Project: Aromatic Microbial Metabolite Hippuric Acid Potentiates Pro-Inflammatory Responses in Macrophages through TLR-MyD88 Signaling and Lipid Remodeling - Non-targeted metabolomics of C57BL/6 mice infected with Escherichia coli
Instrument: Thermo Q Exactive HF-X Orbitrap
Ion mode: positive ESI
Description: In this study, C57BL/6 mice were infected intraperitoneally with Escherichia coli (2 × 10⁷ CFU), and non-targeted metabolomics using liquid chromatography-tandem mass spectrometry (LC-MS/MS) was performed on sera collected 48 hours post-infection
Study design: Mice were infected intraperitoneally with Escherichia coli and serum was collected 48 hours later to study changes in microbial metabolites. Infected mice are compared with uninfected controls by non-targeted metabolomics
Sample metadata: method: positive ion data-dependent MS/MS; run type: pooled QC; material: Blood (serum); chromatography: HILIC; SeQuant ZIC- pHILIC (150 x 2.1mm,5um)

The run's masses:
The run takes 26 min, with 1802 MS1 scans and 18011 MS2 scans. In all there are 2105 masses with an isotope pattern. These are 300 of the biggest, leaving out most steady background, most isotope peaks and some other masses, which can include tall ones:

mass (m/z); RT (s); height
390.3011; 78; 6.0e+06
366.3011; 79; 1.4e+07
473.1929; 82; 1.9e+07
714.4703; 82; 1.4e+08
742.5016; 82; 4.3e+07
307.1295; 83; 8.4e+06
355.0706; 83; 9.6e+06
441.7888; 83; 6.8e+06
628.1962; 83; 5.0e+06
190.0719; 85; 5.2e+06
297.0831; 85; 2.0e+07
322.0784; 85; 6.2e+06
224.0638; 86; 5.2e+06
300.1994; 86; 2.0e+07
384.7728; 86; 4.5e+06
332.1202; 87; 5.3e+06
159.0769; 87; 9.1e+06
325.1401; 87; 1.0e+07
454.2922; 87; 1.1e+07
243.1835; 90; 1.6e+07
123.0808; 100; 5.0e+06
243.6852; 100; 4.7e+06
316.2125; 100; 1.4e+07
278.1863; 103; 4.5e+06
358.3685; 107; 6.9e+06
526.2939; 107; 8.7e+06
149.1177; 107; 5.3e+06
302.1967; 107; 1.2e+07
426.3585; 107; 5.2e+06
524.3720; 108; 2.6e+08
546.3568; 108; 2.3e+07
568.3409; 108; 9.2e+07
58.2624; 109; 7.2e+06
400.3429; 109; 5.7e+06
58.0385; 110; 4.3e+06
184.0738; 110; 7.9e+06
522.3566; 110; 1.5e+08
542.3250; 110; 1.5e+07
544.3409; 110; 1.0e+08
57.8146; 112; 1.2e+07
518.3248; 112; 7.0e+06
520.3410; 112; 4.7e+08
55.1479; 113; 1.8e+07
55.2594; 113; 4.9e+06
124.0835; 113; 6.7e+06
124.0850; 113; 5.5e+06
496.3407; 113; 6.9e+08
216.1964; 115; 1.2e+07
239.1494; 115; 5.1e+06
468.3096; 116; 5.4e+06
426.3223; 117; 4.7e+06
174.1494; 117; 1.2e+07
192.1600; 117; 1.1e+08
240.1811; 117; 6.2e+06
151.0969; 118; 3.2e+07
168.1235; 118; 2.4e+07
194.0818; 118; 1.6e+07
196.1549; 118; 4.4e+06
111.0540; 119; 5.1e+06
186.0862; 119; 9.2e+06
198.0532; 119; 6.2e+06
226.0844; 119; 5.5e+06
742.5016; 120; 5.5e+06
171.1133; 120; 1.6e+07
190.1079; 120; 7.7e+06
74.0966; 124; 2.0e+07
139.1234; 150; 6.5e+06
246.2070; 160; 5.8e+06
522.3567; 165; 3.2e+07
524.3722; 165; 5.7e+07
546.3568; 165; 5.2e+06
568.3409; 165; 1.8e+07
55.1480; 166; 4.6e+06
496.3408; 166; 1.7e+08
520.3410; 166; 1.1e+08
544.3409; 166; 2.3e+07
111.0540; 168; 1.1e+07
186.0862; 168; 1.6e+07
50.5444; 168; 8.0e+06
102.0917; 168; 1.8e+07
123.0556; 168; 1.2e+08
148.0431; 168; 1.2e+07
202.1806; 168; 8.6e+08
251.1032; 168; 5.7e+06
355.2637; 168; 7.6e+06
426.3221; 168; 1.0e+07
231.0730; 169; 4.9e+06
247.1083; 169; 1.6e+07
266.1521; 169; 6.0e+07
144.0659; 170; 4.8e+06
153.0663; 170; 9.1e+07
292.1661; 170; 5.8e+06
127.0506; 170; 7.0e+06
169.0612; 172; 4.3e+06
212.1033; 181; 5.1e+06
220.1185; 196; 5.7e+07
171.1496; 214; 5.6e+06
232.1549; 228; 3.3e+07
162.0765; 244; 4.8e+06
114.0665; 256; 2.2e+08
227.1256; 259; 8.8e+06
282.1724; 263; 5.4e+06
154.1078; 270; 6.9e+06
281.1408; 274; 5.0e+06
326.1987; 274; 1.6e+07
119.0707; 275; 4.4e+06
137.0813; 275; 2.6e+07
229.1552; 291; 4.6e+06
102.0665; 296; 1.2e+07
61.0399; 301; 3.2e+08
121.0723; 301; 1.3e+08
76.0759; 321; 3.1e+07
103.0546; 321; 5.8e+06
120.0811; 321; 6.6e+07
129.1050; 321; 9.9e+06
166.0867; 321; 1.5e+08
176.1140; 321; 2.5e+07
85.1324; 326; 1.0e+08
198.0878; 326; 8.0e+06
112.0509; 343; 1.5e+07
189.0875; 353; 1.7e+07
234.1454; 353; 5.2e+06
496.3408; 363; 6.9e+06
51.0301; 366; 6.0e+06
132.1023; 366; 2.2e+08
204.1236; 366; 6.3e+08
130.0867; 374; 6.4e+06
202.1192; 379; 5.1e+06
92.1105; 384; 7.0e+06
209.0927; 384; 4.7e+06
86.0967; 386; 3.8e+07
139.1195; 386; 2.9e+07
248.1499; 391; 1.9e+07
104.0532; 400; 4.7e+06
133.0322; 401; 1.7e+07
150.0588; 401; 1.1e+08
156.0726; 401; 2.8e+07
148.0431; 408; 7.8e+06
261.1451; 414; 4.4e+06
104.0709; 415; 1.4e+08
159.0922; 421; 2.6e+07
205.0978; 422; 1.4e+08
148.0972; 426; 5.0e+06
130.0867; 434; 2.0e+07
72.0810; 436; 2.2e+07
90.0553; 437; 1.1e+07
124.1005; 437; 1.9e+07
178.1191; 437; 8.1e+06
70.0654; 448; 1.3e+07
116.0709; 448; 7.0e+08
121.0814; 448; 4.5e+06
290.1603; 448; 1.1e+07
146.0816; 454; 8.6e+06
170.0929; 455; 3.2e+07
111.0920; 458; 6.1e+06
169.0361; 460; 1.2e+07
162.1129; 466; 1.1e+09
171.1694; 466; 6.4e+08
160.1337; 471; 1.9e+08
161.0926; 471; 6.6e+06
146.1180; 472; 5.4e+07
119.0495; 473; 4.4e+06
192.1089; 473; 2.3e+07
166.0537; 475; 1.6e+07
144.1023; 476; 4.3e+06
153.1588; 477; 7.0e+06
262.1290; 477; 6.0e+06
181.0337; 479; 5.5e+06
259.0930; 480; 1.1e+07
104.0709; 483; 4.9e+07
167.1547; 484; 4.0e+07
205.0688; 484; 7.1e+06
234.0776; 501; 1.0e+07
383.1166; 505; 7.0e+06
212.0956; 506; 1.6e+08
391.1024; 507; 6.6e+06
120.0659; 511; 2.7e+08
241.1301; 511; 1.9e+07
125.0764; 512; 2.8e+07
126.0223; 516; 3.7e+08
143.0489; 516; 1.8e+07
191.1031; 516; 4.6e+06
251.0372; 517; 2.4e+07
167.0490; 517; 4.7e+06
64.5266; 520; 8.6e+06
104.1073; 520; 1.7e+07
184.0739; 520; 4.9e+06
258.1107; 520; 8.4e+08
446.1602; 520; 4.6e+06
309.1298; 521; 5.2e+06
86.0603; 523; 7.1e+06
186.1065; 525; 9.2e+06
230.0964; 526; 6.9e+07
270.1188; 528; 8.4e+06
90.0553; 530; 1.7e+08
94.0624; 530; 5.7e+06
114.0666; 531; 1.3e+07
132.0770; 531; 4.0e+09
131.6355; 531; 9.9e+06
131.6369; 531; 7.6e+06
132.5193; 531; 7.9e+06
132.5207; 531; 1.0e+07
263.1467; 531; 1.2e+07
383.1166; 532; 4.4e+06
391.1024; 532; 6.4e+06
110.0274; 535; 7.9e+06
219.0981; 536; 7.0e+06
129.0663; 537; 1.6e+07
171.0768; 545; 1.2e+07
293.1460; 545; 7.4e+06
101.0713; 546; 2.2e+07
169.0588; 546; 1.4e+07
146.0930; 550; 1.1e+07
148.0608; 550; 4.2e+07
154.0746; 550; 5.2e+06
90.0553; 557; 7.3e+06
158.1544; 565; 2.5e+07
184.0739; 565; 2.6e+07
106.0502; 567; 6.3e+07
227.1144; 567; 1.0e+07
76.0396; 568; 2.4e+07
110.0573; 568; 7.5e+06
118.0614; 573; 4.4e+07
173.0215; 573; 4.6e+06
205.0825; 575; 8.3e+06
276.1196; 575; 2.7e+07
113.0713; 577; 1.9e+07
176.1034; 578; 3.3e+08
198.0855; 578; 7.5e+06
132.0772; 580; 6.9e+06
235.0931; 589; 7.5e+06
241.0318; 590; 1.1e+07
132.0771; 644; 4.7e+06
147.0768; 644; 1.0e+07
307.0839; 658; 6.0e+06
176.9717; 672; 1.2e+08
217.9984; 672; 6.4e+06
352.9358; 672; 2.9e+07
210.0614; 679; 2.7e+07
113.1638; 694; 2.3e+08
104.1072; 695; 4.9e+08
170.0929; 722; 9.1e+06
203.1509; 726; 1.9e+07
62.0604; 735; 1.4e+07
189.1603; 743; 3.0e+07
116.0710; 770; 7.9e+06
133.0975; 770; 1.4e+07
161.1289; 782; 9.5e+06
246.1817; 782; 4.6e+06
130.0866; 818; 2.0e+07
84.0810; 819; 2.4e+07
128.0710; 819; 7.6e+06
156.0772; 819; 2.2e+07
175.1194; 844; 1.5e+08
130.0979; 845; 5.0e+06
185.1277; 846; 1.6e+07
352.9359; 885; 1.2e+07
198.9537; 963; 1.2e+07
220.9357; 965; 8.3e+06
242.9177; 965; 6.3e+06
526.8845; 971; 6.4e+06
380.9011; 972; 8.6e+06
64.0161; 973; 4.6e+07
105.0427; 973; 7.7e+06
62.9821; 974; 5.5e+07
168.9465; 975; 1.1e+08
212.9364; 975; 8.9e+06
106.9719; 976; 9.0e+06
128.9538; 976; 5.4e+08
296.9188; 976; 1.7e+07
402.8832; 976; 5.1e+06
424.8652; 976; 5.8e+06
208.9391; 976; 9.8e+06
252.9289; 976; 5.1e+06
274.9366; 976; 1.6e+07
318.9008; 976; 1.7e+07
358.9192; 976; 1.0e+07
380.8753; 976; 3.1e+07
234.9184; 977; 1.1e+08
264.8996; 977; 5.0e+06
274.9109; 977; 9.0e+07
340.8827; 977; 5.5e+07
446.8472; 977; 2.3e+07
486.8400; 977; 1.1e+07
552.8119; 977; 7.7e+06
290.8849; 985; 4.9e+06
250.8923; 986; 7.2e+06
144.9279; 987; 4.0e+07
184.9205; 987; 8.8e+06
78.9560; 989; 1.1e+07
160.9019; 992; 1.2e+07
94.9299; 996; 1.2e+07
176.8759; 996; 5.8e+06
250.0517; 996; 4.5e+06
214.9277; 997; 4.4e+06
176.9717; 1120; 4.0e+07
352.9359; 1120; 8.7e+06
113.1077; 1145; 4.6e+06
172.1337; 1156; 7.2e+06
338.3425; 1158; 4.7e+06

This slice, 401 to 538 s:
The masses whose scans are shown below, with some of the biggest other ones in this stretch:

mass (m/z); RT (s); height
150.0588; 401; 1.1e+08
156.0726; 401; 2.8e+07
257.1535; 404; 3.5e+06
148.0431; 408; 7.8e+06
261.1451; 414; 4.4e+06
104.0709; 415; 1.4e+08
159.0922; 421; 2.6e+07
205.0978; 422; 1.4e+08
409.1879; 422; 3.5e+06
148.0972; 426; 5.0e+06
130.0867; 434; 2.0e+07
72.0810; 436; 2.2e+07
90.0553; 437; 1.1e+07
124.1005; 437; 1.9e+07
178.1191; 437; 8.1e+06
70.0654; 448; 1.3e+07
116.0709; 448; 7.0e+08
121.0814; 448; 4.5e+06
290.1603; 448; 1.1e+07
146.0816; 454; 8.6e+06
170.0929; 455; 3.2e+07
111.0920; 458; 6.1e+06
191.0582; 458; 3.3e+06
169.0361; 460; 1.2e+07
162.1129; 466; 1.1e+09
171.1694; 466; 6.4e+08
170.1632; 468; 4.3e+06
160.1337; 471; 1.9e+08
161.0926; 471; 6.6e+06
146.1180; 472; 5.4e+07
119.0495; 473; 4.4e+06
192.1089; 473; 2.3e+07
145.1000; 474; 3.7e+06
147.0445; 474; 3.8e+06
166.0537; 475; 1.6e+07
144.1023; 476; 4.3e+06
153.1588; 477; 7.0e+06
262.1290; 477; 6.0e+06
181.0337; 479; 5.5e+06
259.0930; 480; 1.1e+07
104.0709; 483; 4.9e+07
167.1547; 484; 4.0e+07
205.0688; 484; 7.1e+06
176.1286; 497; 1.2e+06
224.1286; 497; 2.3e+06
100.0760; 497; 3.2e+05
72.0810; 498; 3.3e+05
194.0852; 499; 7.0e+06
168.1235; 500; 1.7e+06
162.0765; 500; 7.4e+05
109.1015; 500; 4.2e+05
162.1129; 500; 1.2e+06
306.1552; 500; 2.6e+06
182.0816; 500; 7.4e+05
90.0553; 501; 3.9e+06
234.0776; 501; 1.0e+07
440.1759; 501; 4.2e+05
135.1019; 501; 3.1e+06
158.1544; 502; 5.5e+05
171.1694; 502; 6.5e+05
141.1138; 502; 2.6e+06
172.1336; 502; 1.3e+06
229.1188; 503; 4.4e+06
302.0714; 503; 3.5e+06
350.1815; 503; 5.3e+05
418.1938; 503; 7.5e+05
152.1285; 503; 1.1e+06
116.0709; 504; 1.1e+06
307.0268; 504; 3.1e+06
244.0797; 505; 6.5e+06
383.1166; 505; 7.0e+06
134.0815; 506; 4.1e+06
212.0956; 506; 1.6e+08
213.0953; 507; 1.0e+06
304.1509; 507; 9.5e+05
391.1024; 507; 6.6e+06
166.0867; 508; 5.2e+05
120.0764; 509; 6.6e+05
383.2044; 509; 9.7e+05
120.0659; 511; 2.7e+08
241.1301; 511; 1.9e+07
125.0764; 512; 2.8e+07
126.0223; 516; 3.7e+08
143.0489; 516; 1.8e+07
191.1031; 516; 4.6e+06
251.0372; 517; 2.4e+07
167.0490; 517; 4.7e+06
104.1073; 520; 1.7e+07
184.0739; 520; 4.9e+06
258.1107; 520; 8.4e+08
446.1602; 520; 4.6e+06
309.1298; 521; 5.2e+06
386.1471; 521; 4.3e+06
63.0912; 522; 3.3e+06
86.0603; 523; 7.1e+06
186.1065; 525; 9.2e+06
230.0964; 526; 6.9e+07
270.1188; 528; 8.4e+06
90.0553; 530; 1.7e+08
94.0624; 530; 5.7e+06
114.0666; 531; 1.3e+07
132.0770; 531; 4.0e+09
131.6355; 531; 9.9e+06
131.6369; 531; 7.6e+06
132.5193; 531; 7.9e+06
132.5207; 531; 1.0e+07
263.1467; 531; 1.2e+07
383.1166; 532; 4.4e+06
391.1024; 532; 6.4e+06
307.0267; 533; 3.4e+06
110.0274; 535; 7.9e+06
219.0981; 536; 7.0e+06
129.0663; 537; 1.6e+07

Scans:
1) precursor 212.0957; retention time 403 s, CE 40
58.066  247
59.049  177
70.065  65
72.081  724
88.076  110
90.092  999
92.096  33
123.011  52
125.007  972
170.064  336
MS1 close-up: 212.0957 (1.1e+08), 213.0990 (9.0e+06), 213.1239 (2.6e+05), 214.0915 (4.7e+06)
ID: C7H18NO4S+; most likely C7H17NO4S as [M+H]+. No structure assigned. Estimated probability 0.74. Class: Organic sulfonic acids and derivatives.
Annotated peaks: 123.011 C3H7O3S+ (C4H11NO lost); 90.092 C4H12NO+; 88.076 C4H10NO+; 72.081 C4H10N+; 70.065 C4H8N+; 59.049 C3H7O+; 58.066 C3H8N+
Possible structures for C7H17NO4S [M+H]+ (probability): C[N+](C)(CCO)CCCS(=O)(=O)[O-]: 0.34; CCN(CCO)CCCS(=O)(=O)O (in silico): 0.04; something else: 0.62

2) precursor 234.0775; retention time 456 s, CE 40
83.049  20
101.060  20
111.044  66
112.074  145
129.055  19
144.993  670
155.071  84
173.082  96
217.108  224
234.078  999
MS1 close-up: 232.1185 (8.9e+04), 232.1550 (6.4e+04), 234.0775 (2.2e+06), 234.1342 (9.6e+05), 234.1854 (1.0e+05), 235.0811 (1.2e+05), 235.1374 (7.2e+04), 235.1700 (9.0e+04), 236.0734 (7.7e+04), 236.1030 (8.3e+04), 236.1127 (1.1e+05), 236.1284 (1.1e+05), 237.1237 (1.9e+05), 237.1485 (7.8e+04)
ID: This mass peaks at the same time as that of scan 1, and the two masses fit one molecule, C7H17NO4S, as [M+H]+ there and [M+Na]+ here. That would make the ion C7H17NNaO4S+.
Annotated peaks: 234.078 C7H17NNaO4S+ precursor; 144.993 C3H6NaO3S+ (C4H11NO lost); 112.074 C4H11NNaO+; 111.044 C6H7O2+
Possible structures for C7H17NO4S [M+Na]+ (probability): C[N+](C)(CCO)CCCS(=O)(=O)[O-]: 0.35; something else: 0.65

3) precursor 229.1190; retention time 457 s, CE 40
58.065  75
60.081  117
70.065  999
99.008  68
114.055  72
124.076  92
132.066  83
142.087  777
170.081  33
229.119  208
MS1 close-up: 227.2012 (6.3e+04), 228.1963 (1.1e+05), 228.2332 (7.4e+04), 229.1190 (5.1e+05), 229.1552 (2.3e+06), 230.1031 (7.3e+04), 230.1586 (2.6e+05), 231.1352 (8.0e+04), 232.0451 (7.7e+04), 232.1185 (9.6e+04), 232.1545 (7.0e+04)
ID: C10H17N2O4+; most likely C10H16N2O4 as [M+H]+. No structure assigned. Estimated probability 0.80. The spectrum may be mixed.
Annotated peaks: 229.119 C10H17N2O4+ precursor; 142.087 C7H12NO2+ (C3H5NO2 lost); 132.066 C5H10NO3+ (C5H7NO lost); 124.076 C7H10NO+; 114.055 C5H8NO2+; 99.008 C4H3O3+; 70.065 C4H8N+; 60.081 C3H10N+; 58.065 C3H8N+

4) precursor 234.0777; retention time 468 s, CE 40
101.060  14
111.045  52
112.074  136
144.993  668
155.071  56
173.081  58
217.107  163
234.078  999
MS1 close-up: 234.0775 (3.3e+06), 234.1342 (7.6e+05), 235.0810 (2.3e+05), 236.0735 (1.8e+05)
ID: This mass peaks at the same time as that of scan 1, and the two masses fit one molecule, C7H17NO4S, as [M+H]+ there and [M+Na]+ here. So this ion is probably C7H17NNaO4S+.
Annotated peaks: 234.078 C7H17NNaO4S+ precursor; 144.993 C3H6NaO3S+ (C4H11NO lost); 112.074 C4H11NNaO+; 111.045 C6H7O2+
Possible structures for C7H17NO4S [M+Na]+ (probability): C[N+](C)(CCO)CCCS(=O)(=O)[O-]: 0.35; something else: 0.65

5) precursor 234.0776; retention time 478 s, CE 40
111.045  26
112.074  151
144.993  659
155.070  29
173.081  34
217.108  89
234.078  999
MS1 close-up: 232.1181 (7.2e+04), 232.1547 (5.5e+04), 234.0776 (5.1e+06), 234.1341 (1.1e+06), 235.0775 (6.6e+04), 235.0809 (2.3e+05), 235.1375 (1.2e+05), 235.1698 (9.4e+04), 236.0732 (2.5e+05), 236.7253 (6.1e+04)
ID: This mass peaks at the same time as that of scan 1, and together they fit one molecule, C7H17NO4S, as [M+H]+ there and [M+Na]+ here. So this ion is probably C7H17NNaO4S+.
Annotated peaks: 234.078 C7H17NNaO4S+ precursor; 144.993 C3H6NaO3S+ (C4H11NO lost); 112.074 C4H11NNaO+
Possible structures for C7H17NO4S [M+Na]+ (probability): C[N+](C)(CCO)CCCS(=O)(=O)[O-]: 0.35; something else: 0.65

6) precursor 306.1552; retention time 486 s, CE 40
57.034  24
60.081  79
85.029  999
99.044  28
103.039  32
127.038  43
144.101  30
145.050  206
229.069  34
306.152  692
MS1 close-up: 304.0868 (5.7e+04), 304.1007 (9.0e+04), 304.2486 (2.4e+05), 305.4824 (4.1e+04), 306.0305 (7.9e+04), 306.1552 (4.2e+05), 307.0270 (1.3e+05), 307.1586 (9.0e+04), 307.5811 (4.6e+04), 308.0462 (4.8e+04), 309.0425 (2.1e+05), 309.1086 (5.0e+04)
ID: Level 3: related to CAR 4:1;O2, with +C2H4O (+44.0262 Da). (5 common, 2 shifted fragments) Formula C13H23NO7, [M+H]+. The formula is firmer than the structure.
Annotated peaks: 306.152 C13H24NO7+ precursor; 145.050 C6H9O4+; 103.039 C4H7O3+; 85.029 C4H5O2+; 60.081 C3H10N+; 57.034 C3H5O+

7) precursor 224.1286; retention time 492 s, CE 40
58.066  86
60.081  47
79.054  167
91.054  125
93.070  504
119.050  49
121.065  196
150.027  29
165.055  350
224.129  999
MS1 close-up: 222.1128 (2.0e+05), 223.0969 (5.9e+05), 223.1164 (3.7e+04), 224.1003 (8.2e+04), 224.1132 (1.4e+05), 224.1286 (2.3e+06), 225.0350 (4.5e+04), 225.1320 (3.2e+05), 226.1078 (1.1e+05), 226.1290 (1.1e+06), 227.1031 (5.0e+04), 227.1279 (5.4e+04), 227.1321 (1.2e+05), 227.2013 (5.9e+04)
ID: Ion formula C12H18NO3+; adduct and structure open. Estimated probability 1.00.
Annotated peaks: 224.129 C12H18NO3+ precursor; 165.055 C9H9O3+ (C3H9N lost); 121.065 C8H9O+; 119.050 C8H7O+; 93.070 C7H9+; 91.054 C7H7+; 79.054 C6H7+; 60.081 C3H10N+; 58.066 C3H8N+
Possible structures for C12H18NO3 [M]+ (probability): tyrosine betaine, C[N+](C)(C)C(Cc1ccc(O)cc1)C(=O)O: 0.10; C[N+](C)(C)CC(OC(=O)O)c1ccccc1 (in silico): 0.05; something else: 0.85

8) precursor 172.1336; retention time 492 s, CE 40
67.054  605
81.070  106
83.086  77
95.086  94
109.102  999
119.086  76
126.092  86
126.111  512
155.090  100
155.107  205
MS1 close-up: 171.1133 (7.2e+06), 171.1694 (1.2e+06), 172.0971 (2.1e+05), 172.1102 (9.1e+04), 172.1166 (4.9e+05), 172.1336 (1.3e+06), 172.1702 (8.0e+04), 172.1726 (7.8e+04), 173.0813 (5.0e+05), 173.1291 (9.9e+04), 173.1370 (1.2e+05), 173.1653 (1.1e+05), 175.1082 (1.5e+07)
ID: Ion formula C9H18NO2+; adduct and structure open. Estimated probability 1.00.
Annotated peaks: 155.107 C9H15O2+ (NH3 lost); 119.086 C9H11+ (2 H2O + NH3 lost); 109.102 C8H13+ (CH5NO2 lost); 95.086 C7H11+ (C2H7NO2 lost); 83.086 C6H11+ (C3H7NO2 lost); 81.070 C6H9+ (C3H9NO2 lost); 67.054 C5H7+

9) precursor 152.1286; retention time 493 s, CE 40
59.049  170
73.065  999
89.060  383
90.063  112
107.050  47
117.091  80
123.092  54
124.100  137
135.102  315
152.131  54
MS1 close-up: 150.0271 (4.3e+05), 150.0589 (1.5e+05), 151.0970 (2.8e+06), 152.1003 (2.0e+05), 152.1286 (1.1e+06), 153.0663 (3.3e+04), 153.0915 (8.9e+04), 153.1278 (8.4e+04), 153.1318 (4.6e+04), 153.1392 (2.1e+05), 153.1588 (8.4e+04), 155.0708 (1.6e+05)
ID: Tentatively 2-(2-Ethoxyethoxy)ethanol, CCOCCOCCO or a related isomer (C6H14O3, [M+NH4]+). Estimated probability 0.52. Class: Organooxygen compounds.
Annotated peaks: 135.102 C6H15O3+ (NH3 lost); 117.091 C6H13O2+ (H2O + NH3 lost); 89.060 C4H9O2+; 73.065 C4H9O+; 59.049 C3H7O+
Possible structures for C6H14O3 [M+NH4]+ (probability): 2-(2-Ethoxyethoxy)ethanol, CCOCCOCCO: 0.47; something else: 0.53

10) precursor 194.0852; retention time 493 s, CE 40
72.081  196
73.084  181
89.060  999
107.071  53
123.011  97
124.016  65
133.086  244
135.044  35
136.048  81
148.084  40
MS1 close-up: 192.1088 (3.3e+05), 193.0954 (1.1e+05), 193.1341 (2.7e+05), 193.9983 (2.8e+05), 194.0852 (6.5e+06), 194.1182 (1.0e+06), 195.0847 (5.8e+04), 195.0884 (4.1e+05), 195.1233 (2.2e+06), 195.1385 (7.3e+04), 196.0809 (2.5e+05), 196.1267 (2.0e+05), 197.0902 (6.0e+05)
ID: Ion formula C7H16NO3S+; adduct and structure open. Estimated probability 0.90.
Annotated peaks: 133.086 C6H13O3+ (CH3NS lost); 123.011 C3H7O3S+ (C4H9N lost); 107.071 C4H11O3+ (C3H5NS lost); 89.060 C4H9O2+; 72.081 C4H10N+

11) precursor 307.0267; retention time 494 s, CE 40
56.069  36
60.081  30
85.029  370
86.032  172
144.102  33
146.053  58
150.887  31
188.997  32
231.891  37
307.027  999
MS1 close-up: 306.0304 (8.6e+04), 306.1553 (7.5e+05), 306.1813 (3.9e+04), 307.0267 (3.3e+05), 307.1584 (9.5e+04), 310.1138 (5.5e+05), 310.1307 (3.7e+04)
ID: Small ions: 85.029 C4H5O2+, 60.081 C3H10N+. No formula scored well. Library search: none.

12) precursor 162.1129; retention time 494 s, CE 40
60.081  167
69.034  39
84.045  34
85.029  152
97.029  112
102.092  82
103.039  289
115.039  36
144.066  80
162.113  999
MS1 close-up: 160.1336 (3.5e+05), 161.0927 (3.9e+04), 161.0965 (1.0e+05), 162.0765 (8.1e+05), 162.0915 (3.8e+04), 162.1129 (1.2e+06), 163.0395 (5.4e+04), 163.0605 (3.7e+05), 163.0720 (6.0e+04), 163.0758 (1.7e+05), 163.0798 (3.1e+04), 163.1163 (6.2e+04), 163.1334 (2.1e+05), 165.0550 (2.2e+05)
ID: Ion formula C7H16NO3+; adduct and structure open. Estimated probability 1.00.
Annotated peaks: 162.113 C7H16NO3+ precursor; 103.039 C4H7O3+ (C3H9N lost); 102.092 C5H12NO+ (C2H4O2 lost); 85.029 C4H5O2+; 84.045 C4H6NO+; 69.034 C4H5O+; 60.081 C3H10N+

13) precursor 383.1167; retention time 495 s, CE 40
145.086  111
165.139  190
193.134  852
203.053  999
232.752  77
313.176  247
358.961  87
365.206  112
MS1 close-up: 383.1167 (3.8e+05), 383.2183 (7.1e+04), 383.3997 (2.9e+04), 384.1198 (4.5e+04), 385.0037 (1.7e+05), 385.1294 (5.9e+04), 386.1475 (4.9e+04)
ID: Ion formula probably C12H24NaO12+. A better scan would help confirm this. Some main peaks are unassigned, so the spectrum may be mixed.

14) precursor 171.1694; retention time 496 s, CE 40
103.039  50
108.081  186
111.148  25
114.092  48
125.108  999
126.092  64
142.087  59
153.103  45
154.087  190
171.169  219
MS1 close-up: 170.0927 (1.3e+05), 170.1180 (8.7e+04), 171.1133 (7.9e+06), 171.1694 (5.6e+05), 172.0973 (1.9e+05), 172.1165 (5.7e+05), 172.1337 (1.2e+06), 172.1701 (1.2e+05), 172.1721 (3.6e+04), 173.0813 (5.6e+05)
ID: No formula scored well. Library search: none. The spectrum may be mixed.

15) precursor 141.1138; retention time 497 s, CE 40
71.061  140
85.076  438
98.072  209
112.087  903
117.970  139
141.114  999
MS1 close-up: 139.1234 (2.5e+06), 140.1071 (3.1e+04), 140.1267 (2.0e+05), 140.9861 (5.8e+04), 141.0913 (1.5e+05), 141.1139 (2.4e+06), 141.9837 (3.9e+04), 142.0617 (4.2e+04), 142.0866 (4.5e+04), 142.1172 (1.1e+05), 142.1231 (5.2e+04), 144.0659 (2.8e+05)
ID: [M+H]+ of C6H12N4; best candidate, uncertain: Methenamine, C1N2CN3CN1CN(C2)C3. Estimated probability 0.69.
Annotated peaks: 141.114 C6H13N4+ precursor; 112.087 C5H10N3+ (CH3N lost); 98.072 C4H8N3+ (C2H5N lost); 85.076 C4H9N2+ (C2H4N2 lost); 71.061 C3H7N2+ (C3H6N2 lost)
Possible structures for C6H12N4 [M+H]+ (probability): Methenamine, C1N2CN3CN1CN(C2)C3: 0.69; 1,3,5,7-tetrazatricyclo[5.1.1.13,5]decane, C1N2CN1CN1CN(C1)C2: 0.07; 2-imidazolidin-2-ylideneimidazolidine, C1CNC(=C2NCCN2)N1: 0.03; something else: 0.21

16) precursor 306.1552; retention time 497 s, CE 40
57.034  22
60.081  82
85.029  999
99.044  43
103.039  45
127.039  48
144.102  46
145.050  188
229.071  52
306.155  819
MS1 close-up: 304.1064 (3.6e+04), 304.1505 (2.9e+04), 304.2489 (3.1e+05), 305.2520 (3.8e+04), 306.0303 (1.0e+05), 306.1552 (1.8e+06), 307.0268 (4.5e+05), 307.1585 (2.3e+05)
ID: Ion formula C13H24NO7+; adduct and structure open. Estimated probability 1.00. Class: Fatty Acyls.
Annotated peaks: 306.155 C13H24NO7+ precursor; 229.071 C10H13O6+; 145.050 C6H9O4+; 144.102 C7H14NO2+; 127.039 C6H7O3+; 103.039 C4H7O3+; 99.044 C5H7O2+; 85.029 C4H5O2+; 60.081 C3H10N+

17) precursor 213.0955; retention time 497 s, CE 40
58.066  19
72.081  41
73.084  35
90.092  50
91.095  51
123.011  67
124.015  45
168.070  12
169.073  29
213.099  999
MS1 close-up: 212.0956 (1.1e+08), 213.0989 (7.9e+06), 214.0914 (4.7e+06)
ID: Small ions: 90.092 C4H12NO+, 58.066 C3H8N+. No formula scored well. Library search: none. The spectrum may be mixed.

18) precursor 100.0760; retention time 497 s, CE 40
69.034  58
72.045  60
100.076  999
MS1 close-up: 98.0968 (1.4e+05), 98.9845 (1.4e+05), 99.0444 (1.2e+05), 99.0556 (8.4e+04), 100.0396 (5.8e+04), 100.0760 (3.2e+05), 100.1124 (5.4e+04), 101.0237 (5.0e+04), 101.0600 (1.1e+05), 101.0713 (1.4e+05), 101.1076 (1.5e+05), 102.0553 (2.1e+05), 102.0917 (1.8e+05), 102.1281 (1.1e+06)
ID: Ion formula C5H10NO+; adduct and structure open. Estimated probability 1.00.
Annotated peaks: 100.076 C5H10NO+ precursor; 72.045 C3H6NO+ (C2H4 lost); 69.034 C4H5O+ (CH5N lost)

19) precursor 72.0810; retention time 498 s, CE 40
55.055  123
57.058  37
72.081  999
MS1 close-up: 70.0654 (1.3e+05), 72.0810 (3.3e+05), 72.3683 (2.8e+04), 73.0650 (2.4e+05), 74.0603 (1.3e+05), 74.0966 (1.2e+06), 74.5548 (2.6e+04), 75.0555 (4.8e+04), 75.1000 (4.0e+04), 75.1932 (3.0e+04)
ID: Ion formula C4H10N+; adduct and structure open. Estimated probability 1.00.
Annotated peaks: 72.081 C4H10N+ precursor; 55.055 C4H7+ (NH3 lost)

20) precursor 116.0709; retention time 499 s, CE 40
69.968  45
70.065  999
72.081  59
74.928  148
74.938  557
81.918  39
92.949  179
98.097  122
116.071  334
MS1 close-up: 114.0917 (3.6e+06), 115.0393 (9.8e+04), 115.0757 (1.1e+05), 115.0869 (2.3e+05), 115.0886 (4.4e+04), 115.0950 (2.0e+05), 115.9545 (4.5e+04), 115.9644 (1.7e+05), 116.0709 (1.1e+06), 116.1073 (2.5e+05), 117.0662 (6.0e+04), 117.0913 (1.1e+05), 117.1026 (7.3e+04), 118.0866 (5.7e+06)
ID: [M+H]+ of C5H9NO2; probably Proline, O=C(O)C1CCCN1 or a near isomer.

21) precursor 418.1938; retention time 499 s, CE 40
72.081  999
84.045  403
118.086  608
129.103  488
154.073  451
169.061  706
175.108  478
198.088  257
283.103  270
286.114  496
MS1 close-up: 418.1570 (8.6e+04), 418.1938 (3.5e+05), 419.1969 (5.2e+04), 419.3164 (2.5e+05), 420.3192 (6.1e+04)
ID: C16H28N5O8+; most likely C16H27N5O8 as [M+H]+. No structure assigned. Estimated probability 0.95. Class: Polypeptides.
Annotated peaks: 198.088 C8H12N3O3+; 175.108 C7H15N2O3+; 169.061 C7H9N2O3+; 154.073 C5H8N5O+; 129.103 C6H13N2O+; 118.086 C5H12NO2+; 84.045 C4H6NO+; 72.081 C4H10N+
Possible structures for C16H27N5O8 [M+H]+ (probability): CC(C)C(NC(=O)CNC(=O)CNC(=O)CNC(=O)C(N)CCC(=O)O)C(=O)O (in silico): 0.21; something else: 0.79

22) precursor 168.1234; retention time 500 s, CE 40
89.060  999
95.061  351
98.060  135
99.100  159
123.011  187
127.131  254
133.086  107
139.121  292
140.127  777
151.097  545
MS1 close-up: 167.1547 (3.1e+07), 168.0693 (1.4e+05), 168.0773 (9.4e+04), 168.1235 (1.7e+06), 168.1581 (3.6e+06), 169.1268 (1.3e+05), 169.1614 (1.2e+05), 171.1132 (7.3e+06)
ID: Ion formula probably C6H18NO4+. The spectrum may be mixed.

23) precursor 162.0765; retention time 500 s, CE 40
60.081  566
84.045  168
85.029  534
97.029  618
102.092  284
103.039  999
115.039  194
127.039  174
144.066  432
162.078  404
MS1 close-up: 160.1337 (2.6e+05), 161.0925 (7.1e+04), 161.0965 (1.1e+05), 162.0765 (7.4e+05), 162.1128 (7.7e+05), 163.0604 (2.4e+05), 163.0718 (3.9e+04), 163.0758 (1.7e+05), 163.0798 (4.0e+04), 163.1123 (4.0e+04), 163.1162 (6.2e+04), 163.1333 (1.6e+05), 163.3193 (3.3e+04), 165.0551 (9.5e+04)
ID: Ion formula C6H12NO4+; adduct and structure open. Estimated probability 1.00.
Annotated peaks: 162.078 C6H12NO4+ precursor; 144.066 C6H10NO3+ (H2O lost); 127.039 C6H7O3+ (H2O + NH3 lost); 115.039 C5H7O3+ (CH5NO lost); 103.039 C4H7O3+ (C2H5NO lost); 97.029 C5H5O2+; 85.029 C4H5O2+ (C2H7NO2 lost); 84.045 C4H6NO+ (C2H6O3 lost); 60.081 C3H10N+

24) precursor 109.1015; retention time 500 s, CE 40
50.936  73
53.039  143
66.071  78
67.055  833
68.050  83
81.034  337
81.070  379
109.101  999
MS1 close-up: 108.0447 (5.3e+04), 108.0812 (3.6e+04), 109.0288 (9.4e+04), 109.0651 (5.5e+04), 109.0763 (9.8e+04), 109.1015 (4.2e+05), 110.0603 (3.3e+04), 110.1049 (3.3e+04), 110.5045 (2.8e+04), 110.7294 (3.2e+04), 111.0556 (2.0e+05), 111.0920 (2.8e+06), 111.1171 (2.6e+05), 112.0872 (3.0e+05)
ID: Ion formula C8H13+; adduct and structure open. Estimated probability 1.00.
Annotated peaks: 109.101 C8H13+ precursor; 81.070 C6H9+ (C2H4 lost); 67.055 C5H7+ (C3H6 lost); 53.039 C4H5+ (C4H8 lost)

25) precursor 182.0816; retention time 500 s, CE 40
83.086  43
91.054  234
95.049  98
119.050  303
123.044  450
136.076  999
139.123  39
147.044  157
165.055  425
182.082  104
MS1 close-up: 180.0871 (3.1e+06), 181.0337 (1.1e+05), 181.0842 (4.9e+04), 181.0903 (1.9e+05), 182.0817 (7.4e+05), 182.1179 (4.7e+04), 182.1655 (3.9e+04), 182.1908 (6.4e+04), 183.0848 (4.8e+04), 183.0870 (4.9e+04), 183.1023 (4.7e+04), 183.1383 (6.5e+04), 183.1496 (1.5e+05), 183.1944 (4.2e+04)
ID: Tyrosine, C9H11NO3, [M+H]+, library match (level 2). SMILES NC(Cc1ccc(O)cc1)C(=O)O.
Annotated peaks: 182.082 C9H12NO3+ precursor; 165.055 C9H9O3+ (NH3 lost); 147.044 C9H7O2+ (H2O + NH3 lost); 136.076 C8H10NO+ (CH2O2 lost); 123.044 C7H7O2+ (C2H5NO lost); 119.050 C8H7O+ (CH5NO2 lost); 95.049 C6H7O+ (C3H5NO2 lost); 91.054 C7H7+ (C2H5NO3 lost)

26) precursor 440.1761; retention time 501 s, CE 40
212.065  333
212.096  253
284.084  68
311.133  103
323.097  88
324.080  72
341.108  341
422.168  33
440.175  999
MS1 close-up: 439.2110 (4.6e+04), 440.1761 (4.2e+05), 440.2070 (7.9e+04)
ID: Comes out with scan 21, and together they fit one molecule, C16H27N5O8, as [M+H]+ there and [M+Na]+ here. The ion is then C16H27N5NaO8+.
Annotated peaks: 440.175 C16H27N5NaO8+ precursor; 341.108 C11H18N4NaO7+ (C5H9NO lost); 324.080 C11H15N3NaO7+; 323.097 C11H16N4NaO6+; 311.133 C11H20N4NaO5+; 284.084 C6H14N5O8+; 212.096 C13H12N2O+•; 212.065 C6H11N3NaO4+
Possible structures for C16H27N5O8 [M+Na]+ (probability): CC(C)C(NC(=O)CNC(=O)C(CC(N)=O)NC(=O)CCC(N)C(=O)O)C(=O)O (in silico): 0.11; something else: 0.89

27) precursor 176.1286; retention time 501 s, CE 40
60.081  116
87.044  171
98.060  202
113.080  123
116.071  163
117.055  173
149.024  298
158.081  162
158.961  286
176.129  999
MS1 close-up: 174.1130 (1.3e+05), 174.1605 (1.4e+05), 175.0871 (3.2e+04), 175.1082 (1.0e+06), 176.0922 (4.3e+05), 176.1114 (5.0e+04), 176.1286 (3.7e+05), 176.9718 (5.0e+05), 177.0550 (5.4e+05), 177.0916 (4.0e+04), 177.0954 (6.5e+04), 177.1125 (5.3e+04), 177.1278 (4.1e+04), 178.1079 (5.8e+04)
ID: Ion formula probably C8H18NO3+. Estimated probability 0.85. The spectrum may be mixed.
Annotated peaks: 176.129 C8H18NO3+ precursor; 117.055 C5H9O3+ (C3H9N lost); 116.071 C5H10NO2+ (C3H8O lost); 98.060 C5H8NO+; 87.044 C4H7O2+ (C4H11NO lost); 60.081 C3H10N+

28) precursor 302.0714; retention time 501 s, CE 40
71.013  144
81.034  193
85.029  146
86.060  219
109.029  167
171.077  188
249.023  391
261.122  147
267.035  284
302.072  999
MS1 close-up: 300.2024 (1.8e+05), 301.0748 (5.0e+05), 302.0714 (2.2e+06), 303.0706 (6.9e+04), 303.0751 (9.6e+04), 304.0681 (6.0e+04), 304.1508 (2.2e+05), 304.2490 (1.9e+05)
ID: Precursor loses H2O + NH3 to 267.035. Small ions: 109.029 C6H5O2+, 86.060 C4H8NO+, 85.029 C4H5O2+, 81.034 C5H5O+, 71.013 C3H3O2+. No formula scored well. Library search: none.

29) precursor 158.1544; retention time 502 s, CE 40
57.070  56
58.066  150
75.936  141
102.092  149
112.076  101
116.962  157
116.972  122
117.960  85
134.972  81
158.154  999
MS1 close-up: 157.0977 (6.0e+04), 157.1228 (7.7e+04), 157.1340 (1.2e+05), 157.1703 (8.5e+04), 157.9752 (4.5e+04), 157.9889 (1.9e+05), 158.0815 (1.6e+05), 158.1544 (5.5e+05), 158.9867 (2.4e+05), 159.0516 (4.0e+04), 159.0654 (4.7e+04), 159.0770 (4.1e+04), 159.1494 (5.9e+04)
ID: Ion formula probably C9H20NO+.

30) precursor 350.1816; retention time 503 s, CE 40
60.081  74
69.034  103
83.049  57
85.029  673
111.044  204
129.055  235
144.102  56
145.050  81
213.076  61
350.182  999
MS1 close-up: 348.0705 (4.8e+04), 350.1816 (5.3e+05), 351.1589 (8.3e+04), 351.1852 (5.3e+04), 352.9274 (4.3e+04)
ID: Ion formula C15H28NO8+; adduct and structure open. Estimated probability 0.98.
Annotated peaks: 350.182 C15H28NO8+ precursor; 145.050 C6H9O4+; 144.102 C7H14NO2+; 129.055 C6H9O3+; 111.044 C6H7O2+; 85.029 C4H5O2+; 83.049 C5H7O+; 69.034 C4H5O+; 60.081 C3H10N+

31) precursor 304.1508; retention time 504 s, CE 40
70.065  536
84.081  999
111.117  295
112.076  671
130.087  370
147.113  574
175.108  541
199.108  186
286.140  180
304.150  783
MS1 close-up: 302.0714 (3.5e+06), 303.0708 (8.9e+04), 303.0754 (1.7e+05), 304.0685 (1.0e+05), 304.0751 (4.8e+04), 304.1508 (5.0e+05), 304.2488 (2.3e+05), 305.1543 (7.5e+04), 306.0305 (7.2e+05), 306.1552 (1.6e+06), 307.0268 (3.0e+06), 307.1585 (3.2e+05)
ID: C12H22N3O6+; most likely C12H21N3O6 as [M+H]+. No structure assigned. Estimated probability 0.98. Class: Carboxylic acids and derivatives.
Annotated peaks: 304.150 C12H22N3O6+ precursor; 286.140 C12H20N3O5+ (H2O lost); 199.108 C9H15N2O3+; 175.108 C7H15N2O3+; 147.113 C6H15N2O2+; 130.087 C6H12NO2+; 112.076 C6H10NO+; 111.117 C8H15+; 84.081 C5H10N+; 70.065 C4H8N+

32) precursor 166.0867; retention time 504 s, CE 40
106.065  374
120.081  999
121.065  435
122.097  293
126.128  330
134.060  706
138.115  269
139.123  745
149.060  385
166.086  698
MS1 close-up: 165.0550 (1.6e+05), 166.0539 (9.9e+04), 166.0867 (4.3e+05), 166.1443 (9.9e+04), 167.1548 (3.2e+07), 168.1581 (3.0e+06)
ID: Ion formula C9H12NO2+; adduct and structure open. Estimated probability 0.99.
Annotated peaks: 166.086 C9H12NO2+ precursor; 149.060 C9H9O2+ (NH3 lost); 134.060 C8H8NO+ (CH4O lost); 122.097 C8H12N+ (CO2 lost); 121.065 C8H9O+ (CH3NO lost); 120.081 C8H10N+ (CH2O2 lost); 106.065 C7H8N+ (C2H4O2 lost)

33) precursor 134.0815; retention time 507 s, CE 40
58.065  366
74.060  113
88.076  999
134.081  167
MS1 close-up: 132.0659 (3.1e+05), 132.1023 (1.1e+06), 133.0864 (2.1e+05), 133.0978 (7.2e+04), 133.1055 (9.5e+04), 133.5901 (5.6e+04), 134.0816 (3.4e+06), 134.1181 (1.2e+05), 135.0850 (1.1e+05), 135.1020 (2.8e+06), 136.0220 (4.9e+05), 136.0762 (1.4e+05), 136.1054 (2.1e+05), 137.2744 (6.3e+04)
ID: C5H12NO3+; most likely C5H11NO3 as [M+H]+. No structure assigned. Estimated probability 0.92.
Annotated peaks: 134.081 C5H12NO3+ precursor; 88.076 C4H10NO+ (CH2O2 lost); 74.060 C3H8NO+ (C2H4O2 lost); 58.065 C3H8N+ (C2H4O3 lost)
Possible structures for C5H11NO3 [M+H]+ (probability): 3-(dimethylamino)-2-hydroxypropanoic acid, CN(C)CC(O)C(=O)O: 0.07; O-methyl-threonine, COC(C)C(N)C(=O)O: 0.06; 2-(hydroxymethylamino)butanoic acid, CCC(NCO)C(=O)O: 0.05; something else: 0.82

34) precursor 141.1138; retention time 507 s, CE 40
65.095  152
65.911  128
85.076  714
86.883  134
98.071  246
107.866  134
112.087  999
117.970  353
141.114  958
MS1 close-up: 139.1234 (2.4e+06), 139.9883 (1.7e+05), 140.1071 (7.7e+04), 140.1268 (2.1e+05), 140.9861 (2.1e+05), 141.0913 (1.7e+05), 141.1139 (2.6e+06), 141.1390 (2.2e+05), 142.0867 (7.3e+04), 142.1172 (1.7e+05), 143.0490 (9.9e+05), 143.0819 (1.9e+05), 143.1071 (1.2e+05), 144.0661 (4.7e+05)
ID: [M+H]+ of C6H12N4; best candidate, uncertain: Methenamine, C1N2CN3CN1CN(C2)C3. Estimated probability 0.67.
Annotated peaks: 141.114 C6H13N4+ precursor; 112.087 C5H10N3+ (CH3N lost); 98.071 C4H8N3+ (C2H5N lost); 85.076 C4H9N2+ (C2H4N2 lost)
Possible structures for C6H12N4 [M+H]+ (probability): Methenamine, C1N2CN3CN1CN(C2)C3: 0.67; 1,3,5,7-tetrazatricyclo[5.1.1.13,5]decane, C1N2CN1CN1CN(C1)C2: 0.07; 2-imidazolidin-2-ylideneimidazolidine, C1CNC(=C2NCCN2)N1: 0.03; something else: 0.23

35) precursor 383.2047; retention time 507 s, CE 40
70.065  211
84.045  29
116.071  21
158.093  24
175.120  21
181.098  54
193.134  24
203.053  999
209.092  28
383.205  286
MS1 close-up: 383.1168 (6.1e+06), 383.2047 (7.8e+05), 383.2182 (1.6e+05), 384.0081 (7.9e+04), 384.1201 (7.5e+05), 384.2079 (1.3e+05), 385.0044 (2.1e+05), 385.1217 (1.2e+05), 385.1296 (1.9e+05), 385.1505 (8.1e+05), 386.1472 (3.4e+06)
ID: Small ions: 70.065 C4H8N+. No formula scored well. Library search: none. The spectrum may be mixed.

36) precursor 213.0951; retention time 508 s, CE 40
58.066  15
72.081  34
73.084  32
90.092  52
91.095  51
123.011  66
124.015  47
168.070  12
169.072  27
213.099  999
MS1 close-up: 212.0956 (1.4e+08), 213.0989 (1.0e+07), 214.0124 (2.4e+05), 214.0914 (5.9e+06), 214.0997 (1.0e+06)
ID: Small ions: 90.092 C4H12NO+, 58.066 C3H8N+. No formula scored well. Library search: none. The spectrum may be mixed.

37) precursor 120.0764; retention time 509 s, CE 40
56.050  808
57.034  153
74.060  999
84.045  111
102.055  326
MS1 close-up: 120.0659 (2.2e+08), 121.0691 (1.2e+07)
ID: Small ions: 74.060 C3H8NO+. No formula scored well. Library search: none. The spectrum may be mixed.

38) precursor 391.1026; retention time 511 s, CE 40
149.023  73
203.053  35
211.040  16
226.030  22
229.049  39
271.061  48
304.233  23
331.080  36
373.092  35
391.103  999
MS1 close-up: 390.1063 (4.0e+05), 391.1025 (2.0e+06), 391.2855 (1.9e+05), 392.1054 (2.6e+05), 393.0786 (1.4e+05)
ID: Precursor loses H2O to 373.092, C6H10O5 to 229.049, C6H12O6 to 211.040. Formula candidates: C13H20N4O8P+, score 0.47. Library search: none.

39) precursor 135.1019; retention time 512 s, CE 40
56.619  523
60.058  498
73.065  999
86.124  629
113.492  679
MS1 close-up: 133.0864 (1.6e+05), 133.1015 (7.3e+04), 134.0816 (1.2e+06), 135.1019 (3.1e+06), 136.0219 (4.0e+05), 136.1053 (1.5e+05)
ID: Ion formula C6H15O3+; adduct and structure open. Another ion of the same compound would help confirm this.

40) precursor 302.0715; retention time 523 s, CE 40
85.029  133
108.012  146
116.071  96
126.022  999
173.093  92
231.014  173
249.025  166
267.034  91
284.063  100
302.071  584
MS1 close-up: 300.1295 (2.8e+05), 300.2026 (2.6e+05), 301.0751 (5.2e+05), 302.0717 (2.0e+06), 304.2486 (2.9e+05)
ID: Small ions: 116.071 C5H10NO2+, 85.029 C4H5O2+. No formula scored well. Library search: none.

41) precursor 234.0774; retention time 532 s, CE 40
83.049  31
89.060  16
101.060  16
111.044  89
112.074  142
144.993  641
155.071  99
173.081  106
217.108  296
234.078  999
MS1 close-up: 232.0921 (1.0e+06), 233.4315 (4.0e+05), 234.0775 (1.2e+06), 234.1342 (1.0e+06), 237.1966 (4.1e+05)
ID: This mass peaks at the same time as that of scan 1, and together they fit one molecule, C7H17NO4S, as [M+H]+ there and [M+Na]+ here. The ion is then C7H17NNaO4S+.
Annotated peaks: 234.078 C7H17NNaO4S+ precursor; 144.993 C3H6NaO3S+ (C4H11NO lost); 112.074 C4H11NNaO+; 111.044 C6H7O2+; 83.049 C5H7O+
Possible structures for C7H17NO4S [M+Na]+ (probability): C[N+](C)(CCO)CCCS(=O)(=O)[O-]: 0.35; something else: 0.65

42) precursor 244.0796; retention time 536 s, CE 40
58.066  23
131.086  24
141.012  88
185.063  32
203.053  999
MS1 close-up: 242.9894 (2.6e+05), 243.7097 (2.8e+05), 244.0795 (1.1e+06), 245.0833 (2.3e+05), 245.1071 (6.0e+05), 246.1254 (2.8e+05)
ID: Level 4: C14H14NOS+.
Annotated peaks: 203.053 C12H11OS+ (C2H3N lost)

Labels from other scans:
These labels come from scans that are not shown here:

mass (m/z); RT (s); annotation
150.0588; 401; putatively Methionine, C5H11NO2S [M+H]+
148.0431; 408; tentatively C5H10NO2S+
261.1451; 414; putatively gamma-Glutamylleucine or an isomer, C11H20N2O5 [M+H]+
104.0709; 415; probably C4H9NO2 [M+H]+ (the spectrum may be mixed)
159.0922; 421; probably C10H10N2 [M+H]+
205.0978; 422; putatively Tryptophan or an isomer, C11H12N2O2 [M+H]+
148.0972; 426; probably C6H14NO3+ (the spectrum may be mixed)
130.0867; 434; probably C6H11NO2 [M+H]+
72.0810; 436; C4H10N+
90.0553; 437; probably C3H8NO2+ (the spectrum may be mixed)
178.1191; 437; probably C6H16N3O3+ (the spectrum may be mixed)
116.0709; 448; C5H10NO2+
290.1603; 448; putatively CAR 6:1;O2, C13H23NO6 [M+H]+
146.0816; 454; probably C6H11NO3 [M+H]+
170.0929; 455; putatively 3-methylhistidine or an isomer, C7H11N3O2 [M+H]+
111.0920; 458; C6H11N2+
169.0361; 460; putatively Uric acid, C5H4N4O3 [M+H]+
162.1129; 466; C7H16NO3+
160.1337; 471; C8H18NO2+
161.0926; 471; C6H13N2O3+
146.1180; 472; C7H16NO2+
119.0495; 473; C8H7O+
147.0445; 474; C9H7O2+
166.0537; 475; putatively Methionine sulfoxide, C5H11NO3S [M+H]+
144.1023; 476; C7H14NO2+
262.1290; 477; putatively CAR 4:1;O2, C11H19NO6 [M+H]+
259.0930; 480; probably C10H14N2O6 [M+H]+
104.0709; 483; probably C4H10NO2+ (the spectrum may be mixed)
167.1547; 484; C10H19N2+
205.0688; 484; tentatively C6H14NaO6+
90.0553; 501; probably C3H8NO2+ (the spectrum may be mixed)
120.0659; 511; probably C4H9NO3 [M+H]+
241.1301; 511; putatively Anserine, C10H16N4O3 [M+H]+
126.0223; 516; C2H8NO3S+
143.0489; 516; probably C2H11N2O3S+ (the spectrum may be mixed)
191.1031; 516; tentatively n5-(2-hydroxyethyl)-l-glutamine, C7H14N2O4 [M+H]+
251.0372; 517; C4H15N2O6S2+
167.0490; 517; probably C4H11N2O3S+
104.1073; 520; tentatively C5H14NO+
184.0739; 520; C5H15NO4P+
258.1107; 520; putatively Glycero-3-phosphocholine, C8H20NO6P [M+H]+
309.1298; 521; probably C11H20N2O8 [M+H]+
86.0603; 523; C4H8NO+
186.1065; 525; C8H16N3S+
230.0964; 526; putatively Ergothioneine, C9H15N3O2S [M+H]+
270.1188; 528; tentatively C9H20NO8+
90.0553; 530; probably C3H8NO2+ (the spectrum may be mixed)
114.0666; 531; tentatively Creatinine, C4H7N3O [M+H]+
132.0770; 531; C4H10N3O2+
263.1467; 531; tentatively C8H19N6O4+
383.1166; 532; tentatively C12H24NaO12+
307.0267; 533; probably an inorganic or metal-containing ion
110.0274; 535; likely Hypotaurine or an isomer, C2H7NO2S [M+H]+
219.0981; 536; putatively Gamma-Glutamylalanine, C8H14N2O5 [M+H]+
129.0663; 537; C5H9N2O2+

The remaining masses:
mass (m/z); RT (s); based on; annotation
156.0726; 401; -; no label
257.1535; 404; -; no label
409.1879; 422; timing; probably [2M+H]+ of the molecule that gives 205.0978 (putatively Tryptophan or an isomer)
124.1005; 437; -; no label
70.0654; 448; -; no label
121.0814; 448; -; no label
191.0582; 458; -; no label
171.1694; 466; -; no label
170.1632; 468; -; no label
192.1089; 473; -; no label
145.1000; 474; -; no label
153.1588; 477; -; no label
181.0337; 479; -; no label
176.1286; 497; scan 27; tentatively C8H18NO3+ (the spectrum may be mixed)
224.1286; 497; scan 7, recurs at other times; C12H18NO3+ (perhaps background, or a peak's tail)
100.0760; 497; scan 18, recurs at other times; C5H10NO+ (perhaps background, or a peak's tail)
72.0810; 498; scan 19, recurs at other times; C4H10N+ (perhaps background, or a peak's tail)
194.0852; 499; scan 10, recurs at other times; C7H16NO3S+ (perhaps background, or a peak's tail)
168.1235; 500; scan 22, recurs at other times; tentatively C6H18NO4+ (the spectrum may be mixed) (perhaps background, or a peak's tail)
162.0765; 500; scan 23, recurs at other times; C6H12NO4+ (perhaps background, or a peak's tail)
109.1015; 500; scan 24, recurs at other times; C8H13+ (perhaps background, or a peak's tail)
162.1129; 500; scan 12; C7H16NO3+
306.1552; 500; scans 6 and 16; probably C13H23NO7 [M+H]+
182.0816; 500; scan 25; putatively Tyrosine, C9H11NO3 [M+H]+
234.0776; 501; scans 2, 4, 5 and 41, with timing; probably [M+Na]+ of the molecule that gives 212.0956 (C7H17NO4S)
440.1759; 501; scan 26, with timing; probably [M+Na]+ of the molecule that gives 418.1938 (C16H27N5O8)
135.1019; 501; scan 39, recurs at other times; probably C6H15O3+ (perhaps background, or a peak's tail)
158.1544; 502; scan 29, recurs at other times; tentatively C9H20NO+ (perhaps background, or a peak's tail)
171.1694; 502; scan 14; no label
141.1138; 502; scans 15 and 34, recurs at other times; tentatively Methenamine, C6H12N4 [M+H]+, usually a lab contaminant (perhaps background, or a peak's tail)
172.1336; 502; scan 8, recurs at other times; C9H18NO2+ (perhaps background, or a peak's tail)
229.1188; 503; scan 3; probably C10H16N2O4 [M+H]+ (the spectrum may be mixed)
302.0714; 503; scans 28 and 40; no label
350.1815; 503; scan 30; C15H28NO8+
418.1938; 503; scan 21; probably C16H27N5O8 [M+H]+
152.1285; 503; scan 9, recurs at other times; tentatively 2-(2-Ethoxyethoxy)ethanol or an isomer, C6H14O3 [M+NH4]+, usually a lab contaminant (perhaps background, or a peak's tail)
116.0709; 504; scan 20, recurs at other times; likely Proline or an isomer, C5H9NO2 [M+H]+ (perhaps background, or a peak's tail)
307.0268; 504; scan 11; no label
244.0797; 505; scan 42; C14H14NOS+
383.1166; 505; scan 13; tentatively C12H24NaO12+ (the spectrum may be mixed)
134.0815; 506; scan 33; probably C5H11NO3 [M+H]+
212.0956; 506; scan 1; probably C7H17NO4S [M+H]+
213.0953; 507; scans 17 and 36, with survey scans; probably an isotope peak of 212.0956
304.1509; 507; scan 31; probably C12H21N3O6 [M+H]+
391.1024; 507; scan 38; no label
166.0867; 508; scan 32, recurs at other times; C9H12NO2+ (perhaps background, or a peak's tail)
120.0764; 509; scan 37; no label
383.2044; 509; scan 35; no label
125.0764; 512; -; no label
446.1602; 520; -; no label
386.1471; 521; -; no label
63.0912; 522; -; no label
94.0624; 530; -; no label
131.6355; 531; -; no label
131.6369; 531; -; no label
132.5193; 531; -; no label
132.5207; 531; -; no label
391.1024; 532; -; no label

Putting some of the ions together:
- At 422 s, 2 masses probably come from one molecule, putatively Tryptophan or an isomer (C11H12N2O2): 205.0978 [M+H]+ and 409.1879 [2M+H]+.
- At 503 s, 2 masses probably come from one molecule, C16H27N5O8: 418.1938 [M+H]+ and 440.1759 [M+Na]+.
- At 506 s, 2 masses probably come from one molecule, C7H17NO4S: 212.0956 [M+H]+ and 234.0776 [M+Na]+.